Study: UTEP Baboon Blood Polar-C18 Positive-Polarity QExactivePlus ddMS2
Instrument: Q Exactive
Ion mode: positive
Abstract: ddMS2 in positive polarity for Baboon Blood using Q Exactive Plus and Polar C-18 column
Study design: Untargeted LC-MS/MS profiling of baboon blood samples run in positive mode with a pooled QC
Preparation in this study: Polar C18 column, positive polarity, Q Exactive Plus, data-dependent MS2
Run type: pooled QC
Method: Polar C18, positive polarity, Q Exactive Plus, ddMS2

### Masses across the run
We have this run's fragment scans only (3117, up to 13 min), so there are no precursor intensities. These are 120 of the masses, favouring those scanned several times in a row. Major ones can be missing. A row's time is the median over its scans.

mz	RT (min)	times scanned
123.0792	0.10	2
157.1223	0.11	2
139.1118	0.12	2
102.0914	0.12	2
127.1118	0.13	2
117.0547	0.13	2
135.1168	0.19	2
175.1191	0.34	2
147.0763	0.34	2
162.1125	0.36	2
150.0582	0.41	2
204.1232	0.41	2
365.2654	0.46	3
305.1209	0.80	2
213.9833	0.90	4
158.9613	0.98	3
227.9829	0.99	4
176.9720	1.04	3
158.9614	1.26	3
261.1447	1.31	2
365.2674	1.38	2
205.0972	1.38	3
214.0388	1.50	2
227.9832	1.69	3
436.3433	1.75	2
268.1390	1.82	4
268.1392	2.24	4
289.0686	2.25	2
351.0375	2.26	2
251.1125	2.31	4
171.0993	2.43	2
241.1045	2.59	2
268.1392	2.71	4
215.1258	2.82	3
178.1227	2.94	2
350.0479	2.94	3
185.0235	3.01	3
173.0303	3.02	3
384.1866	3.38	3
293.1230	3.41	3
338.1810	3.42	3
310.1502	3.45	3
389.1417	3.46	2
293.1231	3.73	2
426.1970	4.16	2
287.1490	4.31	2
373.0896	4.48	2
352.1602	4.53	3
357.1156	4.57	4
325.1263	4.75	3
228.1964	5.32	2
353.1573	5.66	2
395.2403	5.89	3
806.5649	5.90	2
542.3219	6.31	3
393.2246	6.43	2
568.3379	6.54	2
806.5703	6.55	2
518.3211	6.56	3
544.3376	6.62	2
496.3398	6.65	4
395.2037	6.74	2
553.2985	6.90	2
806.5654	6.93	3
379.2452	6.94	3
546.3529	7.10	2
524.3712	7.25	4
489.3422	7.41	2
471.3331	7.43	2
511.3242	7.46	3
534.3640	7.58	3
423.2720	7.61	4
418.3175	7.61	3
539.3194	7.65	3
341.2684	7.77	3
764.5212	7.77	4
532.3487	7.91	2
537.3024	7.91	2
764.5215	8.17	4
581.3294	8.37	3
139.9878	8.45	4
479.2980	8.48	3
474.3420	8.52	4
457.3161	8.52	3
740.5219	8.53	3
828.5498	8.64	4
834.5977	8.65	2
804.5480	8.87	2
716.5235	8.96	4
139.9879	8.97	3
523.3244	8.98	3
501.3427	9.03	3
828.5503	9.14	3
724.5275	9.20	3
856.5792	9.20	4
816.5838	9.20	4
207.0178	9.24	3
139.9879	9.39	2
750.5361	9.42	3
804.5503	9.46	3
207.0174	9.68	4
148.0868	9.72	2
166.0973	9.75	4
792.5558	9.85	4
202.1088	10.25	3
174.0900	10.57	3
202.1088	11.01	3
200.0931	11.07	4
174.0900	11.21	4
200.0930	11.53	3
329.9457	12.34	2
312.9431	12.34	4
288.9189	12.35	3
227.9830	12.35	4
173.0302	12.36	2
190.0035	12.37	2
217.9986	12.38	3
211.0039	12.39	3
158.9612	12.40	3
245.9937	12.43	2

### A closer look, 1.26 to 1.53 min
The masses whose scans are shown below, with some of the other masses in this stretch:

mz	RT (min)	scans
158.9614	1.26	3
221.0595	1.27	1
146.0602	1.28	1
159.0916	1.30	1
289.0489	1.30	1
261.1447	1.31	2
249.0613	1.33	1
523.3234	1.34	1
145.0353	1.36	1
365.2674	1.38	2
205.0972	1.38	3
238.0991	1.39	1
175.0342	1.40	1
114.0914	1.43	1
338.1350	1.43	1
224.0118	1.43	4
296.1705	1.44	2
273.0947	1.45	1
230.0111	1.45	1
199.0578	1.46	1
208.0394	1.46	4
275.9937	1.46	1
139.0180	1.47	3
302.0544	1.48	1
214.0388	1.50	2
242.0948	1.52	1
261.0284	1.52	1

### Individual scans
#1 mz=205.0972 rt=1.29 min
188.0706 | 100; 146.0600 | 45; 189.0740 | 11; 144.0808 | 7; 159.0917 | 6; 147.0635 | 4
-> Level 2: Tryptophan | C11H12N2O2 | [M+H]+ | NC(Cc1c[nH]c2ccccc12)C(=O)O Could also be O=C(O)CNCc1c[nH]c2ccccc12. Belongs to Organoheterocyclic compounds / Indoles and derivatives.
Annotated peaks:
  188.0706 C11H10NO2+ loss of NH3
  159.0917 C10H11N2+ loss of CH2O2
  146.0600 C9H8NO+ loss of C2H5NO
  144.0808 C10H10N+ loss of CH3NO2

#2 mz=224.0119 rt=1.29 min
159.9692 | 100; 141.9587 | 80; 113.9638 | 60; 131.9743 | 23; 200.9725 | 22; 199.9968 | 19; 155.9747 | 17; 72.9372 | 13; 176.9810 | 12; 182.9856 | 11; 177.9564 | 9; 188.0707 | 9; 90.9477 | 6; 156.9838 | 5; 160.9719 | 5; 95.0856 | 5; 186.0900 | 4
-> Reads as inorganic or metal-containing ion.

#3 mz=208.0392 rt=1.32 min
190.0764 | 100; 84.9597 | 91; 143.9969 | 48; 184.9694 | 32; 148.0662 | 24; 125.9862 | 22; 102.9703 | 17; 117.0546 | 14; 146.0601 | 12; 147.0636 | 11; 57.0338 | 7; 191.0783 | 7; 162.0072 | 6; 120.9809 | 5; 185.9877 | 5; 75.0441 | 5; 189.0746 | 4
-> Small ions: 117.0546 C5H9O3+, 57.0338 C3H5O+.

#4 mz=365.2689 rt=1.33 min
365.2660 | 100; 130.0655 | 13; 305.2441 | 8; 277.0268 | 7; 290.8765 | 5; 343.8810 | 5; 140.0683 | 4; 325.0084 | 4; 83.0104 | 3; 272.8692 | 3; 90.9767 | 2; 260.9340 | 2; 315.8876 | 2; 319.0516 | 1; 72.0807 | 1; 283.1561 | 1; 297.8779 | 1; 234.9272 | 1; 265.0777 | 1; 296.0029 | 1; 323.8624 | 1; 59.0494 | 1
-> Small ions: 130.0655 C9H8N+, 72.0807 C4H10N+, 59.0494 C3H7O+. Often a marker: 130.0655 (indole methylene); isomers are possible.

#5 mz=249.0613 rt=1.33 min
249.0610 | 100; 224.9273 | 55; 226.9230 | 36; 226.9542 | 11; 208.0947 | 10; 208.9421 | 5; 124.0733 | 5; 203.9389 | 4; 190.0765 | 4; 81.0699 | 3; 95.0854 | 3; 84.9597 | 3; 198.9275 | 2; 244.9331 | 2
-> Appears at about the same time as scan 1, and together they fit one molecule, C11H12N2O2, as [M+H]+ there and [M+2Na-H]+ here. Without that clue: No annotation.

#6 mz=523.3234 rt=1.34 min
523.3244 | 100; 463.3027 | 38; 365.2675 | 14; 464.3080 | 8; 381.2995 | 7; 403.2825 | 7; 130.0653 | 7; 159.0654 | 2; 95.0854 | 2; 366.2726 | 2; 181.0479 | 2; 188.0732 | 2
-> [M+Na]+ of C27H48O8; a weak lead is 2,3-diacetyloxypropyl 12-acetyloxyoctadecanoate, CCCCCCC(CCCCCCCCCCC(=O)OCC(COC(C)=O)OC(C)=O)OC(C)=O or something close to it.
Structure candidates for C27H48O8 [M+Na]+, most likely first:
  2,3-diacetyloxypropyl 12-acetyloxyoctadecanoate, CCCCCCC(CCCCCCCCCCC(=O)OCC(COC(C)=O)OC(C)=O)OC(C)=O 0.20
  1,3-diacetyloxypropan-2-yl 12-acetyloxyoctadecanoate, CCCCCCC(CCCCCCCCCCC(=O)OC(COC(C)=O)COC(C)=O)OC(C)=O 0.07
  CCCCCCCC(CCCCCCCCCC(=O)OCC(COC(C)=O)OC(C)=O)OC(C)=O 0.06
  2,3-diacetyloxypropyl 3-acetyloxyoctadecanoate, CCCCCCCCCCCCCCCC(CC(=O)OCC(COC(C)=O)OC(C)=O)OC(C)=O 0.03
  something else 0.64
Annotated peaks:
  523.3244 C27H48NaO8+ (precursor)
  463.3027 C25H44NaO6+ loss of C2H4O2
  181.0479 C7H10NaO4+
  159.0654 C7H11O4+
  95.0854 C7H11+

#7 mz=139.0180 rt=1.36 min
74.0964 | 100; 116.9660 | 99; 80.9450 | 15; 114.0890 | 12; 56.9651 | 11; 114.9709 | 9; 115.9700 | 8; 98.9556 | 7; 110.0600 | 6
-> No confident match or formula.

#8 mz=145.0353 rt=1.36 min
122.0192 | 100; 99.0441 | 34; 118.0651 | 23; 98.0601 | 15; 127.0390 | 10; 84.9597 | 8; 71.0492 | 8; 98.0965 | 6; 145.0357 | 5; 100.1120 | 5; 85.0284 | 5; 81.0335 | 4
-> Small ions: 99.0441 C5H7O2+, 71.0492 C4H7O+.

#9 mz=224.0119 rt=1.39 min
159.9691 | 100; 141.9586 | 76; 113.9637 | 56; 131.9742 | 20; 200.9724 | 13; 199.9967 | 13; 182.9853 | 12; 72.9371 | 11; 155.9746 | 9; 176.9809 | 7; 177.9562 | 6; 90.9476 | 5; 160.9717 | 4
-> Reads as inorganic or metal-containing ion.

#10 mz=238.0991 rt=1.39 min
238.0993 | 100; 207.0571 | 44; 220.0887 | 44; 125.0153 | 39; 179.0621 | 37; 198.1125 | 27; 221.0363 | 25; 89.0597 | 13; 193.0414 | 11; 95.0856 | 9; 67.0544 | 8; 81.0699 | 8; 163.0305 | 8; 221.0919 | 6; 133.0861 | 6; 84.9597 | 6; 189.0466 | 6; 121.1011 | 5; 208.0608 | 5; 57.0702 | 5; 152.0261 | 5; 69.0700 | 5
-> [M+H]+ of C13H16ClNO, probably Ketamine, CNC1(c2ccccc2Cl)CCCCC1=O. Likely class: Benzene and substituted derivatives.
Structure candidates for C13H16ClNO [M+H]+, most likely first:
  Ketamine, CNC1(c2ccccc2Cl)CCCCC1=O 0.80
  1-(2-Chloro-N-methylbenzimidoyl)cyclopentanol, CN=C(c1ccccc1Cl)C1(O)CCCC1 0.05
  1-(2-chlorophenyl)-2-methyliminocyclohexan-1-ol, CN=C1CCCCC1(O)c1ccccc1Cl 0.04
  something else 0.11
Annotated peaks:
  238.0993 C13H17ClNO+ (precursor)
  220.0887 C13H15ClN+ loss of H2O
  207.0571 C12H12ClO+ loss of CH5N
  193.0414 C11H10ClO+ loss of C2H7N
  189.0466 C12H10Cl+
  179.0621 C11H12Cl+ loss of C2H5NO
  163.0305 C10H8Cl+ loss of C3H9NO
  152.0261 C8H7ClN+ loss of C5H10O
  125.0153 C7H6Cl+ chlorobenzyl
  121.1011 C9H13+
  95.0856 C7H11+
  81.0699 C6H9+
  69.0700 C5H9+
  67.0544 C5H7+
  57.0702 C4H9+

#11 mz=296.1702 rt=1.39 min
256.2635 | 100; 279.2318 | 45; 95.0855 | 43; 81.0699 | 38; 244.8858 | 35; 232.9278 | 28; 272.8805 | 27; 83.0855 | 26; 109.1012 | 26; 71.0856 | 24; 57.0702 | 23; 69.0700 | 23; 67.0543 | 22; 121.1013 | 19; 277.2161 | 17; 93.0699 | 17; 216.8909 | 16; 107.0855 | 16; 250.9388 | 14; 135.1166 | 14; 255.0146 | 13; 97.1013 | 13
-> Small ions: 97.1013 C7H13+, 95.0855 C7H11+, 93.0699 C7H9+, 83.0855 C6H11+, 81.0699 C6H9+, 71.0856 C5H11+, 69.0700 C5H9+, 67.0543 C5H7+, 57.0702 C4H9+.

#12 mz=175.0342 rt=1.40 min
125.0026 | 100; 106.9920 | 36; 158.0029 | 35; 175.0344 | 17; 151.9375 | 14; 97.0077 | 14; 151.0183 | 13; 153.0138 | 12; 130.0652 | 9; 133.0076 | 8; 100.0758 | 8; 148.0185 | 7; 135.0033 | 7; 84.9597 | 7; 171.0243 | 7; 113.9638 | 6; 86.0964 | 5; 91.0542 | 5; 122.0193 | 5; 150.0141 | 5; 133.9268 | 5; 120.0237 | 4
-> Unassigned.

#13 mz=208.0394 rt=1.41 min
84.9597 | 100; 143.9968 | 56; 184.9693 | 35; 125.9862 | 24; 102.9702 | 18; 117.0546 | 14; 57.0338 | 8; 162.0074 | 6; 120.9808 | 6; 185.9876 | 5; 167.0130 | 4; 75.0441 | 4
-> Likely calcium adduct ion: CaC7H10N3O2+.

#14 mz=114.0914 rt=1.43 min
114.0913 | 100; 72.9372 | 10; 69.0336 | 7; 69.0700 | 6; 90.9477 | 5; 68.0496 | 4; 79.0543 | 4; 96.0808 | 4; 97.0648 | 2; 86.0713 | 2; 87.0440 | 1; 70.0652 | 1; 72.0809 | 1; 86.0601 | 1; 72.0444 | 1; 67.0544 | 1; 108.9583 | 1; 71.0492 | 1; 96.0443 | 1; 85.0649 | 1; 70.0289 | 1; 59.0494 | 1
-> Likely formula C6H11NO ([M+H]+, ion C6H12NO+).
Structure candidates for C6H11NO [M+H]+, most likely first:
  Caprolactam, OC1=NCCCCC1 0.25
  3-iminohexan-2-one, CCCC(=N)C(C)=O 0.05
  something else 0.70
Annotated peaks:
  114.0913 C6H12NO+ (precursor)
  97.0648 C6H9O+ loss of NH3
  96.0808 C6H10N+ loss of H2O
  86.0601 C4H8NO+ loss of C2H4
  85.0649 C5H9O+ loss of CH3N
  79.0543 C6H7+ loss of H2O + NH3
  72.0809 C4H10N+ loss of C2H2O
  72.0444 C3H6NO+ loss of C3H6
  71.0492 C4H7O+ loss of C2H5N
  70.0652 C4H8N+ loss of C2H4O
  70.0289 C3H4NO+ loss of C3H8
  69.0700 C5H9+ loss of CH3NO
  69.0336 C4H5O+ loss of C2H7N
  68.0496 C4H6N+ loss of C2H6O
  67.0544 C5H7+ loss of CH5NO
  59.0494 C3H7O+ loss of C3H5N

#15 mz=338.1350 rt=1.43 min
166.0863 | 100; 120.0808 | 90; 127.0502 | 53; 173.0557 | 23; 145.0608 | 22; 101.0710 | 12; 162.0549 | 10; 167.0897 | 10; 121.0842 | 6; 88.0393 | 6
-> [M+H]+ of C15H19N3O6; a weak lead is Gly-Asp-Phe, NCC(=O)NC(CC(=O)O)C(=O)NC(Cc1ccccc1)C(=O)O or something close to it.
Annotated peaks:
  173.0557 C6H9N2O4+
  166.0863 C9H12NO2+
  162.0549 C9H8NO2+
  145.0608 C5H9N2O3+
  127.0502 C5H7N2O2+
  120.0808 C8H10N+
  101.0710 C4H9N2O+
  88.0393 C3H6NO2+

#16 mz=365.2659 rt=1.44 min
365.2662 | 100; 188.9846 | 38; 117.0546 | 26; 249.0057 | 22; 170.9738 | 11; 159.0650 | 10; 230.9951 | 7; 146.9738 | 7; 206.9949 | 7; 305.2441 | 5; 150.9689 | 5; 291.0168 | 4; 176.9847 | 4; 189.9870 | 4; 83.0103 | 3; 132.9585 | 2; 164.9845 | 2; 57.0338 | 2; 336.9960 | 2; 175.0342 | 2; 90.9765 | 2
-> Ion formula C20H38NaO4+; adduct and structure open. Another ion of the same compound would help confirm this.

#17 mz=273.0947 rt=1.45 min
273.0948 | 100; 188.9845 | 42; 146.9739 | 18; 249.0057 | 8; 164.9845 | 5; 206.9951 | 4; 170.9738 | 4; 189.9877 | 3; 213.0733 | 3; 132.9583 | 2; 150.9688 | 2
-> Ion formula probably C10H18NaO7+. Another ion of the same compound would help confirm this.

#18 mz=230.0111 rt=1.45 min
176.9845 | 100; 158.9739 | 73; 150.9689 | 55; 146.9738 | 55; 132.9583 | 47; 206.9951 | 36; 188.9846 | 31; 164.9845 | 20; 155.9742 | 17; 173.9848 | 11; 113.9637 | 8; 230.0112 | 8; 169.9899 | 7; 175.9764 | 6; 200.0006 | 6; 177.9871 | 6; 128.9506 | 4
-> Reads as inorganic or metal-containing ion.

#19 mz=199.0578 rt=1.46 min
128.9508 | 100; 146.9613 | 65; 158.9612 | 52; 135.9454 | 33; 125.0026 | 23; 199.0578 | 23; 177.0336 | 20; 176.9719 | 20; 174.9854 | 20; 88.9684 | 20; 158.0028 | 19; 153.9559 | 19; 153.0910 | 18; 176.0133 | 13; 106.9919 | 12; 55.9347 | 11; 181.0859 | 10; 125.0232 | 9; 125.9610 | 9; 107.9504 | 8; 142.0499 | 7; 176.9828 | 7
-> Small ions: 142.0499 C6H8NO3+.

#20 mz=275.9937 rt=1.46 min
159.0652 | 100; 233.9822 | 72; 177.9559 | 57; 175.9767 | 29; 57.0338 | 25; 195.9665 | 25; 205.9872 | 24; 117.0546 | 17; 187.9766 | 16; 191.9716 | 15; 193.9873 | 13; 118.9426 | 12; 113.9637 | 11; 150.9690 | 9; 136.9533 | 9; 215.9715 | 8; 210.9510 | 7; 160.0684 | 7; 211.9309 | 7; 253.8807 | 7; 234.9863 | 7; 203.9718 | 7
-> Reads as inorganic or metal-containing ion.

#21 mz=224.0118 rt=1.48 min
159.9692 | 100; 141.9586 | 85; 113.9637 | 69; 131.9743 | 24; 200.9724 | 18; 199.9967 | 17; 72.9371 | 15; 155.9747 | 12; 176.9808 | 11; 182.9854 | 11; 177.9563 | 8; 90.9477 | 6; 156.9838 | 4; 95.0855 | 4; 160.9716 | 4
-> Reads as inorganic or metal-containing ion.

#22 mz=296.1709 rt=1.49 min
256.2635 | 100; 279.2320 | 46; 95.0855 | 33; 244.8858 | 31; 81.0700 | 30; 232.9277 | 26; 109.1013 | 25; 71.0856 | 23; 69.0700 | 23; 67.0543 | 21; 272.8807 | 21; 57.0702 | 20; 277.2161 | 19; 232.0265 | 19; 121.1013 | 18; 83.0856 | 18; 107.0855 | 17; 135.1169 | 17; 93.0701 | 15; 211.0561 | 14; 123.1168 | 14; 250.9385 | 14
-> Small ions: 95.0855 C7H11+, 93.0701 C7H9+, 83.0856 C6H11+, 81.0700 C6H9+, 71.0856 C5H11+, 69.0700 C5H9+, 67.0543 C5H7+, 57.0702 C4H9+.

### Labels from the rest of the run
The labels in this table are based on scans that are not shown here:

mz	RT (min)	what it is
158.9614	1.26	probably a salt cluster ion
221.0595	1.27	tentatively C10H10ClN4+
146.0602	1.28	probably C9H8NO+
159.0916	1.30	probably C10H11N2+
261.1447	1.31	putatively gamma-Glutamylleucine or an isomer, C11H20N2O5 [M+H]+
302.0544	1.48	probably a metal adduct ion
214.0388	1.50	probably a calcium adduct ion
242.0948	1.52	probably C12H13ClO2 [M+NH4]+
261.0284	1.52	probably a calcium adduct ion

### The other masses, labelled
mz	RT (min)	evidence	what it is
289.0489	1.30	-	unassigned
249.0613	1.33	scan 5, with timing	probably [M+2Na-H]+ of the molecule that gives 205.0972 (putatively Tryptophan or an isomer)
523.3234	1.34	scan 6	tentatively 2,3-diacetyloxypropyl 12-acetyloxyoctadecanoate or an isomer, C27H48O8 [M+Na]+
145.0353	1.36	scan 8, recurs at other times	unassigned (perhaps background, or a peak's tail)
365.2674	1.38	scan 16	probably C20H38NaO4+
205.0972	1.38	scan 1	putatively Tryptophan or an isomer, C11H12N2O2 [M+H]+
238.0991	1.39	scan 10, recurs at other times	likely Ketamine, C13H16ClNO [M+H]+ (perhaps background, or a peak's tail)
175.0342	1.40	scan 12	unassigned
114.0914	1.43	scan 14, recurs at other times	probably C6H11NO [M+H]+ (perhaps background, or a peak's tail)
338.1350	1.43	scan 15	tentatively Gly-Asp-Phe or an isomer, C15H19N3O6 [M+H]+
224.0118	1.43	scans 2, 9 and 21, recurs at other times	probably an inorganic or metal-containing ion (perhaps background, or a peak's tail)
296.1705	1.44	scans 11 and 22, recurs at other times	unassigned (perhaps background, or a peak's tail)
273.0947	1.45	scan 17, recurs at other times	tentatively C10H18NaO7+ (perhaps background, or a peak's tail)
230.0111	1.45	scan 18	probably an inorganic or metal-containing ion
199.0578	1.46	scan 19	unassigned
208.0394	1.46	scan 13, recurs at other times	probably a calcium adduct ion (perhaps background, or a peak's tail)
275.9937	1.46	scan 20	probably an inorganic or metal-containing ion
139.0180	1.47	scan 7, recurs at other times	unassigned (perhaps background, or a peak's tail)

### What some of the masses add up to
- At 1.38 min, 2 masses probably come from one molecule, putatively Tryptophan or an isomer (C11H12N2O2): 205.0972 [M+H]+ and 249.0613 [M+2Na-H]+.